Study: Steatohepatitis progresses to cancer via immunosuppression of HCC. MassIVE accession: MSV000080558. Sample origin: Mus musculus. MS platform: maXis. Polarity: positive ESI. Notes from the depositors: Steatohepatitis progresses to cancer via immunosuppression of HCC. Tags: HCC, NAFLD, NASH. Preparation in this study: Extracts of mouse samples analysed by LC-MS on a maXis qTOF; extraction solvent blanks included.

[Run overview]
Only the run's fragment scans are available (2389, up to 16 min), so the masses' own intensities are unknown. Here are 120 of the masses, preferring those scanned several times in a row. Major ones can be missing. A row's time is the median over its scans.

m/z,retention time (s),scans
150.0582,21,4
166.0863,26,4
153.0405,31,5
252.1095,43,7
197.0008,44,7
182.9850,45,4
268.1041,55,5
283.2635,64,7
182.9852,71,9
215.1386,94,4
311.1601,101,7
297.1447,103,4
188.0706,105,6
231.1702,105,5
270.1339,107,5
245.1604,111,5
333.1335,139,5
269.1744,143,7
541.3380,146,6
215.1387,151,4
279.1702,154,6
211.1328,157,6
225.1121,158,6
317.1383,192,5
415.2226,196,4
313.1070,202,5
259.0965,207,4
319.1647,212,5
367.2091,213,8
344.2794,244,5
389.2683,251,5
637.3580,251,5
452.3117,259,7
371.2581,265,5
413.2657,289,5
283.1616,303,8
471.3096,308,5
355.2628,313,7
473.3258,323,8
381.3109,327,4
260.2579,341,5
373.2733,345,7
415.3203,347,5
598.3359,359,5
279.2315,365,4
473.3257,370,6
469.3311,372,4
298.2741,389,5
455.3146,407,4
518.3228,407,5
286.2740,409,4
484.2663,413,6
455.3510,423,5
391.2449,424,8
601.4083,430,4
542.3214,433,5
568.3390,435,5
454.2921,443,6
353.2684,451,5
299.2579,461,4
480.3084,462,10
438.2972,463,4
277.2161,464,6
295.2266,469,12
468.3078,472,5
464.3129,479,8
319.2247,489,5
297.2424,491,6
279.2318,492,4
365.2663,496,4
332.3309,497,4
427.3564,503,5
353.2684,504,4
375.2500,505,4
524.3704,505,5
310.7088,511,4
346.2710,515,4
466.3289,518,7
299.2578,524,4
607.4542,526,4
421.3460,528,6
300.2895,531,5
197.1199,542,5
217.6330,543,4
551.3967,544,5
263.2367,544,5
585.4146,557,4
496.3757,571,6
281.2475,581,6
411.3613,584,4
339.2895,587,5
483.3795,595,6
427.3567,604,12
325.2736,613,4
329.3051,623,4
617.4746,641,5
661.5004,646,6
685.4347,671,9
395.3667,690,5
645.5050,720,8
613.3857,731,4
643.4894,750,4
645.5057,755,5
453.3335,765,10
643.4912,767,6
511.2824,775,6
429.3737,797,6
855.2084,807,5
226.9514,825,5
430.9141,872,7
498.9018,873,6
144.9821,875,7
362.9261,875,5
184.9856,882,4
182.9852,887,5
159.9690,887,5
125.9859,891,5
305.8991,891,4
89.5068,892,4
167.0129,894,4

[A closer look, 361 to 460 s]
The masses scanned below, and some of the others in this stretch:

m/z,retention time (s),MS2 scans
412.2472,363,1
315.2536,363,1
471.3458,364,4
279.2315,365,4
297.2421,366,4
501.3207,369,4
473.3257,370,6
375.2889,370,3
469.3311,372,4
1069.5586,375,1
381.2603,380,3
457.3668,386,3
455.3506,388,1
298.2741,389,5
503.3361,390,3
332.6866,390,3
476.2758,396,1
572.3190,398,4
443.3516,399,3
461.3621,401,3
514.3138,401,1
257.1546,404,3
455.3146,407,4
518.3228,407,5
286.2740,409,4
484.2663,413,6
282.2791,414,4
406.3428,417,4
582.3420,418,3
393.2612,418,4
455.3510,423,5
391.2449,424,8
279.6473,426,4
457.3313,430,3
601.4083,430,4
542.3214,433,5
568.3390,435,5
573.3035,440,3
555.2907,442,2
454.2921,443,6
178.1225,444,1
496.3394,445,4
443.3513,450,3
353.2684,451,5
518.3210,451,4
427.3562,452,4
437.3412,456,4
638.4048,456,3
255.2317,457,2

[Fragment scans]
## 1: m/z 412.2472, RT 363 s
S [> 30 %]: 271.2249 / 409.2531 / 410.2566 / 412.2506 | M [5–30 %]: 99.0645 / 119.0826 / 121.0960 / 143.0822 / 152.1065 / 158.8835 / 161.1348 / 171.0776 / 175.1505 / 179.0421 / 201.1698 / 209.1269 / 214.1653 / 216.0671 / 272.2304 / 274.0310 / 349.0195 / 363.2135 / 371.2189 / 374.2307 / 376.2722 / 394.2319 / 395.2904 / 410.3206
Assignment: LPE 13:0, C18H38NO7P, [M+H]+; lysophosphatidylethanolamine by its class-specific fragments.
Fragment ions:
152.1065 C9H14NO+
171.0776 C5H16O4P+
271.2249 C16H31O3+
371.2189 C16H36O7P+
374.2307 C15H37NO7P+
394.2319 C18H37NO6P+

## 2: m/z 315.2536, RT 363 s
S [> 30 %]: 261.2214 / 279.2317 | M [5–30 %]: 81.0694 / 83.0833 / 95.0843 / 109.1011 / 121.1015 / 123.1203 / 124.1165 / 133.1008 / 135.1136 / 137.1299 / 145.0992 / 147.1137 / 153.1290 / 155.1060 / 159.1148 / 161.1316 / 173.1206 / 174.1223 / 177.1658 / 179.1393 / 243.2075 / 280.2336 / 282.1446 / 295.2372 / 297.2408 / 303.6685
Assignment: Composition C18H35O4+; not identified further.
Fragment ions:
81.0694 C6H9+
95.0843 C7H11+
109.1011 C8H13+
121.1015 C9H13+
133.1008 C10H13+
155.1060 C9H15O2+
161.1316 C12H17+
261.2214 C18H29O+
279.2317 C18H31O2+
297.2408 C18H33O3+

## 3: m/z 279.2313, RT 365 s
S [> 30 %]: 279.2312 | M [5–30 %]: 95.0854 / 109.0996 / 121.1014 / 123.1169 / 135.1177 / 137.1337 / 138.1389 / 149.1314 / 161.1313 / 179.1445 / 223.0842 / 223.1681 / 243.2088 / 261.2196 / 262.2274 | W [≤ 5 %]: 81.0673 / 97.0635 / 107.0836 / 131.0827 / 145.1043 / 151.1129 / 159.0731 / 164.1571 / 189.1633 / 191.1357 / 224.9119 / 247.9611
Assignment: Composition C18H31O2+; not identified further.
Fragment ions:
95.0854 C7H11+
97.0635 C6H9O+
109.0996 C8H13+
121.1014 C9H13+
123.1169 C9H15+
135.1177 C10H15+
137.1337 C10H17+
149.1314 C11H17+
151.1129 C10H15O+
161.1313 C12H17+
179.1445 C12H19O+
189.1633 C14H21+
223.1681 C14H23O2+
243.2088 C18H27+
261.2196 C18H29O+
279.2312 C18H31O2+ (precursor)

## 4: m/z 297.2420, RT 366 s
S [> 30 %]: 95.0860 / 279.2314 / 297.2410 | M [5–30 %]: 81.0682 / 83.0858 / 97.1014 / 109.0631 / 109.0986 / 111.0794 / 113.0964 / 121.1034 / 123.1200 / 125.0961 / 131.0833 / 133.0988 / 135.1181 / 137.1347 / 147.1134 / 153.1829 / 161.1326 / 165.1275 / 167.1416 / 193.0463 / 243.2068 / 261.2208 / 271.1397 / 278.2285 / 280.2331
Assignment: Composition C18H33O3+; not identified further.
Fragment ions:
81.0682 C6H9+
83.0858 C6H11+
95.0860 C7H11+
97.1014 C7H13+
109.0631 C7H9O+
111.0794 C7H11O+
113.0964 C7H13O+
125.0961 C8H13O+
135.1181 C10H15+
161.1326 C12H17+
165.1275 C11H17O+
167.1416 C11H19O+
261.2208 C18H29O+
279.2314 C18H31O2+
297.2410 C18H33O3+ (precursor)

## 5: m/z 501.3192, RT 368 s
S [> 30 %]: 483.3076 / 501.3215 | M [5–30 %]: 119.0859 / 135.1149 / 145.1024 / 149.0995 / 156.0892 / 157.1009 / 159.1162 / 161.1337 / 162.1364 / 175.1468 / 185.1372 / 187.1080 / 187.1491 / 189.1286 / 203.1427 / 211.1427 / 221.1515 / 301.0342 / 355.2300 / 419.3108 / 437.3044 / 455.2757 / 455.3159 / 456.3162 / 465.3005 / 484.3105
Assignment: Composition C30H45O6+; not identified further.
Fragment ions:
119.0859 C9H11+
145.1024 C11H13+
157.1009 C12H13+
159.1162 C12H15+
161.1337 C12H17+
175.1468 C13H19+
187.1491 C14H19+
189.1286 C13H17O+
203.1427 C14H19O+
221.1515 C14H21O2+
355.2300 C23H31O3+
419.3108 C26H43O4+
437.3044 C29H41O3+
455.2757 C28H39O5+
455.3159 C29H43O4+
465.3005 C30H41O4+
483.3076 C30H43O5+
501.3215 C30H45O6+ (precursor)

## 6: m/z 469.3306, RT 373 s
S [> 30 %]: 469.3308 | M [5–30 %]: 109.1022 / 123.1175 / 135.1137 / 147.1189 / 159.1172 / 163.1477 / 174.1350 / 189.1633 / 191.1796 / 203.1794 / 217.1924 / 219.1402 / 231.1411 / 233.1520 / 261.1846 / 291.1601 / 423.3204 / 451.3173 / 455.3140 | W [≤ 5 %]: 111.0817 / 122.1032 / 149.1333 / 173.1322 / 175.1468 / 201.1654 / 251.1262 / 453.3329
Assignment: Composition C30H45O4+; not identified further.
Fragment ions:
109.1022 C8H13+
111.0817 C7H11O+
123.1175 C9H15+
149.1333 C11H17+
159.1172 C12H15+
163.1477 C12H19+
173.1322 C13H17+
175.1468 C13H19+
189.1633 C14H21+
191.1796 C14H23+
201.1654 C15H21+
203.1794 C15H23+
233.1520 C15H21O2+
251.1262 C14H19O4+
261.1846 C17H25O2+
291.1601 C17H23O4+
451.3173 C30H43O3+
455.3140 C29H43O4+

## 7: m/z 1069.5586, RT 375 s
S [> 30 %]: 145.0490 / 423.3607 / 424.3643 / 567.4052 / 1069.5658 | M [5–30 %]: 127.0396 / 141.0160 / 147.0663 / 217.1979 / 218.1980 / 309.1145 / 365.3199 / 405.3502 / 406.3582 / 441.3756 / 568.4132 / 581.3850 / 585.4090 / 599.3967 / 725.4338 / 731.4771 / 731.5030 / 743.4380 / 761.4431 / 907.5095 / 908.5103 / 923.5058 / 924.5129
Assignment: Tentatively Soyasaponin bg, CC1=C(O)C(=O)CC(OC2CC(C)(C)CC3C4=CCC5C6(C)CCC(OC7OC(C(=O)O)C(O)C(O)C7OC7OC(CO)C(O)C(O)C7OC7OC(C)C(O)C(O)C7O)C(C)(CO)C6CCC5(C)C4(C)CCC23C)O1 or a related isomer (C54H84O21, [M+H]+).
Fragment ions:
127.0396 C6H7O3+
145.0490 C6H9O4+
147.0663 C6H11O4+
365.3199 C27H41+
405.3502 C30H45+
423.3607 C30H47O+
441.3756 C30H49O2+
725.4338 C35H65O15+
731.5030 C43H71O9+
761.4431 C42H65O12+
923.5058 C48H75O17+
1069.5658 C54H85O21+ (precursor)

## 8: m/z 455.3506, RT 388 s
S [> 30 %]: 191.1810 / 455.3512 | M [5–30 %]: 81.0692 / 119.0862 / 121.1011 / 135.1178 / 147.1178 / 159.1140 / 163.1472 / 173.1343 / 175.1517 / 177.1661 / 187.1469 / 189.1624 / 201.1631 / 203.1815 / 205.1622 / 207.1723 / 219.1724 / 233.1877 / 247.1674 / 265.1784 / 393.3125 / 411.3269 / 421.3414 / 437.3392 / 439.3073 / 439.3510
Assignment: Composition C30H47O3+; not identified further. Class: Prenol lipids.
Chance of each structure for C30H48O4 [M+H-H2O]+:
Echinocystic acid, CC1(C)CCC2(C(=O)O)C(O)CC3(C)C(=CCC4C5(C)CCC(O)C(C)(C)C5CCC43C)C2C1: 0.44
mesembryanthemoidigenic acid, CC1(CO)CCC2(C(=O)O)CCC3(C)C(=CCC4C5(C)CCC(O)C(C)(C)C5CCC43C)C2C1: 0.15
Triptotriterpenic acid A, CC1(C(=O)O)CC(O)C2(C)CCC3(C)C(=CCC4C5(C)CCC(O)C(C)(C)C5CCC43C)C2C1: 0.08
Pomolic acid, CC1CCC2(C(=O)O)CCC3(C)C(=CCC4C5(C)CCC(O)C(C)(C)C5CCC43C)C2C1(C)O: 0.08
20beta-hydroxyursolic acid, CC1C2C3=CCC4C5(C)CCC(O)C(C)(C)C5CCC4(C)C3(C)CCC2(C(=O)O)CCC1(C)O: 0.06
not listed: 0.19
Fragment ions:
81.0692 C6H9+
119.0862 C9H11+
121.1011 C9H13+
135.1178 C10H15+
147.1178 C11H15+
163.1472 C12H19+
187.1469 C14H19+
189.1624 C14H21+
191.1810 C14H23+
201.1631 C15H21+
207.1723 C14H23O+
219.1724 C15H23O+
233.1877 C16H25O+
247.1674 C16H23O2+
265.1784 C16H25O3+
393.3125 C28H41O+
411.3269 C28H43O2+
437.3392 C30H45O2+
455.3512 C30H47O3+ (precursor)

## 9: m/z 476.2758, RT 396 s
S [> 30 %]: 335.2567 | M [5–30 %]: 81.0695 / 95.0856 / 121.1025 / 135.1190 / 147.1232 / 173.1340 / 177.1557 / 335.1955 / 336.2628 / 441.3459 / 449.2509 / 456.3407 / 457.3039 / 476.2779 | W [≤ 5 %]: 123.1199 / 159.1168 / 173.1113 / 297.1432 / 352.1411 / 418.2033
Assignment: lysophosphatidylethanolamine; LPE 18:3; C23H42NO7P; [M+H]+.
Fragment ions:
81.0695 C6H9+
95.0856 C7H11+
121.1025 C9H13+
159.1168 C12H15+
173.1340 C13H17+
297.1432 C12H26O6P+
335.1955 C16H32O5P+
335.2567 C21H35O3+
476.2779 C23H43NO7P+ (precursor)

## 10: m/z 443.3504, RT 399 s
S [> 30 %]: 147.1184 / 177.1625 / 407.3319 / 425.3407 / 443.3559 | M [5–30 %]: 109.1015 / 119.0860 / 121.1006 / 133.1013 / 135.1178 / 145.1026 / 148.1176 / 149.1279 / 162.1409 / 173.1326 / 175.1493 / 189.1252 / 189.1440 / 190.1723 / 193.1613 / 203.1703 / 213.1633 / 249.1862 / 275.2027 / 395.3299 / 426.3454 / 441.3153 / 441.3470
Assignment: Composition C29H47O3+; not identified further.
Fragment ions:
109.1015 C8H13+
119.0860 C9H11+
121.1006 C9H13+
133.1013 C10H13+
135.1178 C10H15+
145.1026 C11H13+
147.1184 C11H15+
173.1326 C13H17+
175.1493 C13H19+
177.1625 C13H21+
189.1252 C13H17O+
213.1633 C16H21+
249.1862 C16H25O2+
275.2027 C18H27O2+
395.3299 C28H43O+
407.3319 C29H43O+
425.3407 C29H45O2+
443.3559 C29H47O3+ (precursor)

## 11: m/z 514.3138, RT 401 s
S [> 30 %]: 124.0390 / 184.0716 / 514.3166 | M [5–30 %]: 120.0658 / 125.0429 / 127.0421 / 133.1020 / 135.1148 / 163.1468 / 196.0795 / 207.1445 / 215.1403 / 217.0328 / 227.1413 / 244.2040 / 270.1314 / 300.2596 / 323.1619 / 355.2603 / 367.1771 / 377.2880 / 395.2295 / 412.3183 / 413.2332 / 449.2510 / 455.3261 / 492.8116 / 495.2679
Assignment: Candidate ion formulas, none certain: C30H44NO6+, score 0.32; C28H45NNaO6+, score 0.08.

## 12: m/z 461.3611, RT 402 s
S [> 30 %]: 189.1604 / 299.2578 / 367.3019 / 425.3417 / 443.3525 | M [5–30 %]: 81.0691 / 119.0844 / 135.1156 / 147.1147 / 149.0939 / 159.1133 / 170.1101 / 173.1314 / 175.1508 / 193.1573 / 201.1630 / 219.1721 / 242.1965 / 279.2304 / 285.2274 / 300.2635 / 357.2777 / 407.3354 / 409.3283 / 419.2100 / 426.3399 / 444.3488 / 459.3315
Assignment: Composition C29H49O4+; not identified further.
Fragment ions:
81.0691 C6H9+
119.0844 C9H11+
135.1156 C10H15+
173.1314 C13H17+
193.1573 C13H21O+
201.1630 C15H21+
219.1721 C15H23O+
279.2304 C18H31O2+
299.2578 C18H35O3+
357.2777 C24H37O2+
367.3019 C26H39O+
409.3283 C25H45O4+
425.3417 C29H45O2+
443.3525 C29H47O3+

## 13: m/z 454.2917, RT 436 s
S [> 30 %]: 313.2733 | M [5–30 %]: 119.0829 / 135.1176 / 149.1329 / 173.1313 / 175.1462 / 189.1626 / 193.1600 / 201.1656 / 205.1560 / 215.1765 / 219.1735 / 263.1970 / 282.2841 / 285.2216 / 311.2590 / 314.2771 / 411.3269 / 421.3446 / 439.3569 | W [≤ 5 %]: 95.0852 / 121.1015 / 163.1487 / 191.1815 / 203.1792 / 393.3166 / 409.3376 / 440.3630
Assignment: [M+H]+ of LPE 16:0, C21H44NO7P (rule-based lipid annotation).
Fragment ions:
95.0852 C7H11+
121.1015 C9H13+
135.1176 C10H15+
149.1329 C11H17+
163.1487 C12H19+
173.1313 C13H17+
175.1462 C13H19+
189.1626 C14H21+
193.1600 C13H21O+
201.1656 C15H21+
203.1792 C15H23+
219.1735 C15H23O+
285.2216 C20H29O+
311.2590 C19H35O3+
313.2733 C19H37O3+

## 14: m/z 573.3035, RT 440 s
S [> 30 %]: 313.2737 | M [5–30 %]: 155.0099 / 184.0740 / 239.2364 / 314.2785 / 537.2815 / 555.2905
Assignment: Likely the lipid LPI 16:0 (C25H49O12P, [M+H]+).
Fragment ions:
155.0099 C3H8O5P+
239.2364 C16H31O+
313.2737 C19H37O3+
537.2815 C25H46O10P+
555.2905 C25H48O11P+

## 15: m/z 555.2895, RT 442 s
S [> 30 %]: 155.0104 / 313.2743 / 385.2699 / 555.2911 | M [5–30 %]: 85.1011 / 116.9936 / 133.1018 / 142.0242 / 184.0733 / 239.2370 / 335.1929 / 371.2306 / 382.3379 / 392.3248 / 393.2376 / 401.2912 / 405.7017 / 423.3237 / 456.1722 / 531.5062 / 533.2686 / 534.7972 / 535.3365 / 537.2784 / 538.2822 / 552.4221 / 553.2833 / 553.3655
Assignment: Appears at about the same time as scan 14, and the two masses fit one molecule, C25H49O12P, as [M+H]+ there and [M+H-H2O]+ here. From this scan alone: Neutral losses: H2O to 537.2784, C6H10O5 to 393.2376. Small ions: 85.1011 C6H13+.

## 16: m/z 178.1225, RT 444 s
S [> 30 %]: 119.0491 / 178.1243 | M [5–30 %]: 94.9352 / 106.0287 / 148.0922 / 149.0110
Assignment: Ion C11H16NO+, likely [M+H]+ of C11H15NO; structure open.
Fragment ions:
106.0287 C6H4NO+
119.0491 C8H7O+
178.1243 C11H16NO+ (precursor)

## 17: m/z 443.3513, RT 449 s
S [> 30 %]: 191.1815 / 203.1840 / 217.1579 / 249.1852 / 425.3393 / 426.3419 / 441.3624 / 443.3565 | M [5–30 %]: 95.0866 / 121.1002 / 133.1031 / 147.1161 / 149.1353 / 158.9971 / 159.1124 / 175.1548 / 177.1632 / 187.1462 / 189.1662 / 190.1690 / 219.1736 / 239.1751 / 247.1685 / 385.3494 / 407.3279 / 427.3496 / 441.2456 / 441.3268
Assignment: Composition C29H47O3+; not identified further.
Fragment ions:
95.0866 C7H11+
121.1002 C9H13+
147.1161 C11H15+
177.1632 C13H21+
187.1462 C14H19+
217.1579 C15H21O+
219.1736 C15H23O+
247.1685 C16H23O2+
249.1852 C16H25O2+
385.3494 C27H45O+
407.3279 C29H43O+
425.3393 C29H45O2+
443.3565 C29H47O3+ (precursor)

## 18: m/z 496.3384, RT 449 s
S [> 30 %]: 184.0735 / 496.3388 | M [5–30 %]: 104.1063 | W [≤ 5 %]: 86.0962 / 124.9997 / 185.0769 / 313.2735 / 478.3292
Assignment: LPC 16:0, C24H50NO7P, [M+H]+; lysophosphatidylcholine by its class-specific fragments.
Fragment ions:
86.0962 C5H12N+
104.1063 C5H14NO+
124.9997 C2H6O4P+
313.2735 C19H37O3+
478.3292 C24H49NO6P+
496.3388 C24H51NO7P+ (precursor)

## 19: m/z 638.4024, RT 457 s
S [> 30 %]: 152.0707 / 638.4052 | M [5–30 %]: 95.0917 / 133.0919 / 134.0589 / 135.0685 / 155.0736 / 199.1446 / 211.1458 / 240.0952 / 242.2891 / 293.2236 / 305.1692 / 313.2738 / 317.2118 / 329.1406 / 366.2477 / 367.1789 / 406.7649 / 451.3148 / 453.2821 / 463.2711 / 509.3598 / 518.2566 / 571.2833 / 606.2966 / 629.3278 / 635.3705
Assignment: Best ion formula, uncertain: C38H56NO7+. A better scan would help confirm this.
Chance of each structure for C38H55NO7 [M+H]+:
CNc1ccccc1C(=O)OC1CC2(C)C(O)CC3(C)C4(C)CCC5C(C)(CO)C(O)CCC5(C)C4CC4OC43C2CC1(C)C=O: 0.09
CNc1ccccc1C(=O)OC1CC2(C)C(O)CC3(C)C(C(=O)CC4C5(C)CCC(O)C(C)(CO)C5CCC43C)C2CC1(C)C=O: 0.07
not listed: 0.84
Fragment ions:
134.0589 C8H8NO+
152.0707 C8H10NO2+
211.1458 C16H19+
293.2236 C22H29+
313.2738 C19H37O3+
317.2118 C20H29O3+
366.2477 C17H36NO7+
453.2821 C25H41O7+
463.2711 C26H39O7+
509.3598 C33H49O4+
638.4052 C38H56NO7+ (precursor)

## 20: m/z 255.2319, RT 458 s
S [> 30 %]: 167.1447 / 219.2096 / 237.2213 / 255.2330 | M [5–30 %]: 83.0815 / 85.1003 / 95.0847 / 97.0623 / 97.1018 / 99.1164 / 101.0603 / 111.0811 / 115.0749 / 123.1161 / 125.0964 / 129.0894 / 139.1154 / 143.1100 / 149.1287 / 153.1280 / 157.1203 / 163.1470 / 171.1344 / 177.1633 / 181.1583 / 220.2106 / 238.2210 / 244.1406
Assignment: Composition C16H31O2+; not identified further.
Fragment ions:
85.1003 C6H13+
95.0847 C7H11+
97.1018 C7H13+
99.1164 C7H15+
101.0603 C5H9O2+
111.0811 C7H11O+
115.0749 C6H11O2+
123.1161 C9H15+
125.0964 C8H13O+
129.0894 C7H13O2+
153.1280 C10H17O+
177.1633 C13H21+
181.1583 C12H21O+
219.2096 C16H27+
237.2213 C16H29O+
255.2330 C16H31O2+ (precursor)

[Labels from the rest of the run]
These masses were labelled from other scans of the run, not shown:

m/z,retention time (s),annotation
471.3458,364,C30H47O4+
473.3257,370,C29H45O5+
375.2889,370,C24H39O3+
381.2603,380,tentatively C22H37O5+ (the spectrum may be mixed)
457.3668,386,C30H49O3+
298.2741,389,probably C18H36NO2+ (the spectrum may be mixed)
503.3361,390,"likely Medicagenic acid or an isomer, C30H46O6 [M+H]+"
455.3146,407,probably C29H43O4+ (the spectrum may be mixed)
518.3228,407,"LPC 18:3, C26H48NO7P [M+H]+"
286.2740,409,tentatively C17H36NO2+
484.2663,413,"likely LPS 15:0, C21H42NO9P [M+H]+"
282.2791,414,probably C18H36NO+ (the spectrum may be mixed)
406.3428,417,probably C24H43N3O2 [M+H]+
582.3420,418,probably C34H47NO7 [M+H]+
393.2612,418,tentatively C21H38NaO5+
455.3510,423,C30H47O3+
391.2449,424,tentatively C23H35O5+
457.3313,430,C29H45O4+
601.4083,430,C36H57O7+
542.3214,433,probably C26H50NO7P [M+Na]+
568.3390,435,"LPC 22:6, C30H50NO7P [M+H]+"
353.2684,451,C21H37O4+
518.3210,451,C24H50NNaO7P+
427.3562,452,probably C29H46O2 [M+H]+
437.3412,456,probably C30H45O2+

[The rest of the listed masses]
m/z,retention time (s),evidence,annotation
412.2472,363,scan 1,"LPE 13:0, C18H38NO7P [M+H]+"
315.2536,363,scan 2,C18H35O4+
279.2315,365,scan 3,C18H31O2+
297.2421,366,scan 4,C18H33O3+
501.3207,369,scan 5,C30H45O6+
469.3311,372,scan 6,C30H45O4+
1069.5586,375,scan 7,"tentatively Soyasaponin bg or an isomer, C54H84O21 [M+H]+"
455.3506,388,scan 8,C30H47O3+
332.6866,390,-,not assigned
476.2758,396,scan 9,"LPE 18:3, C23H42NO7P [M+H]+"
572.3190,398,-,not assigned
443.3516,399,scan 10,C29H47O3+
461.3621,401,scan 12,C29H49O4+
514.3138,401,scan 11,not assigned
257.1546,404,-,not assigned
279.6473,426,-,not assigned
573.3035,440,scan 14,"likely LPI 16:0, C25H49O12P [M+H]+"
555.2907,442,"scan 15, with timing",probably [M+H-H2O]+ of the molecule that gives 573.3035 (likely LPI 16:0)
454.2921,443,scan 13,"LPE 16:0, C21H44NO7P [M+H]+"
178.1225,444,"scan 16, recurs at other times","probably C11H15NO [M+H]+ (perhaps background, or a peak's tail)"
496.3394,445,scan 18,"LPC 16:0, C24H50NO7P [M+H]+"
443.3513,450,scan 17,C29H47O3+
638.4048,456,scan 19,tentatively C38H56NO7+
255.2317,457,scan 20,C16H31O2+

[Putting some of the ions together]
- At 440 s, 2 masses probably come from one molecule, likely LPI 16:0 (C25H49O12P): 573.3035 [M+H]+ and 555.2907 [M+H-H2O]+.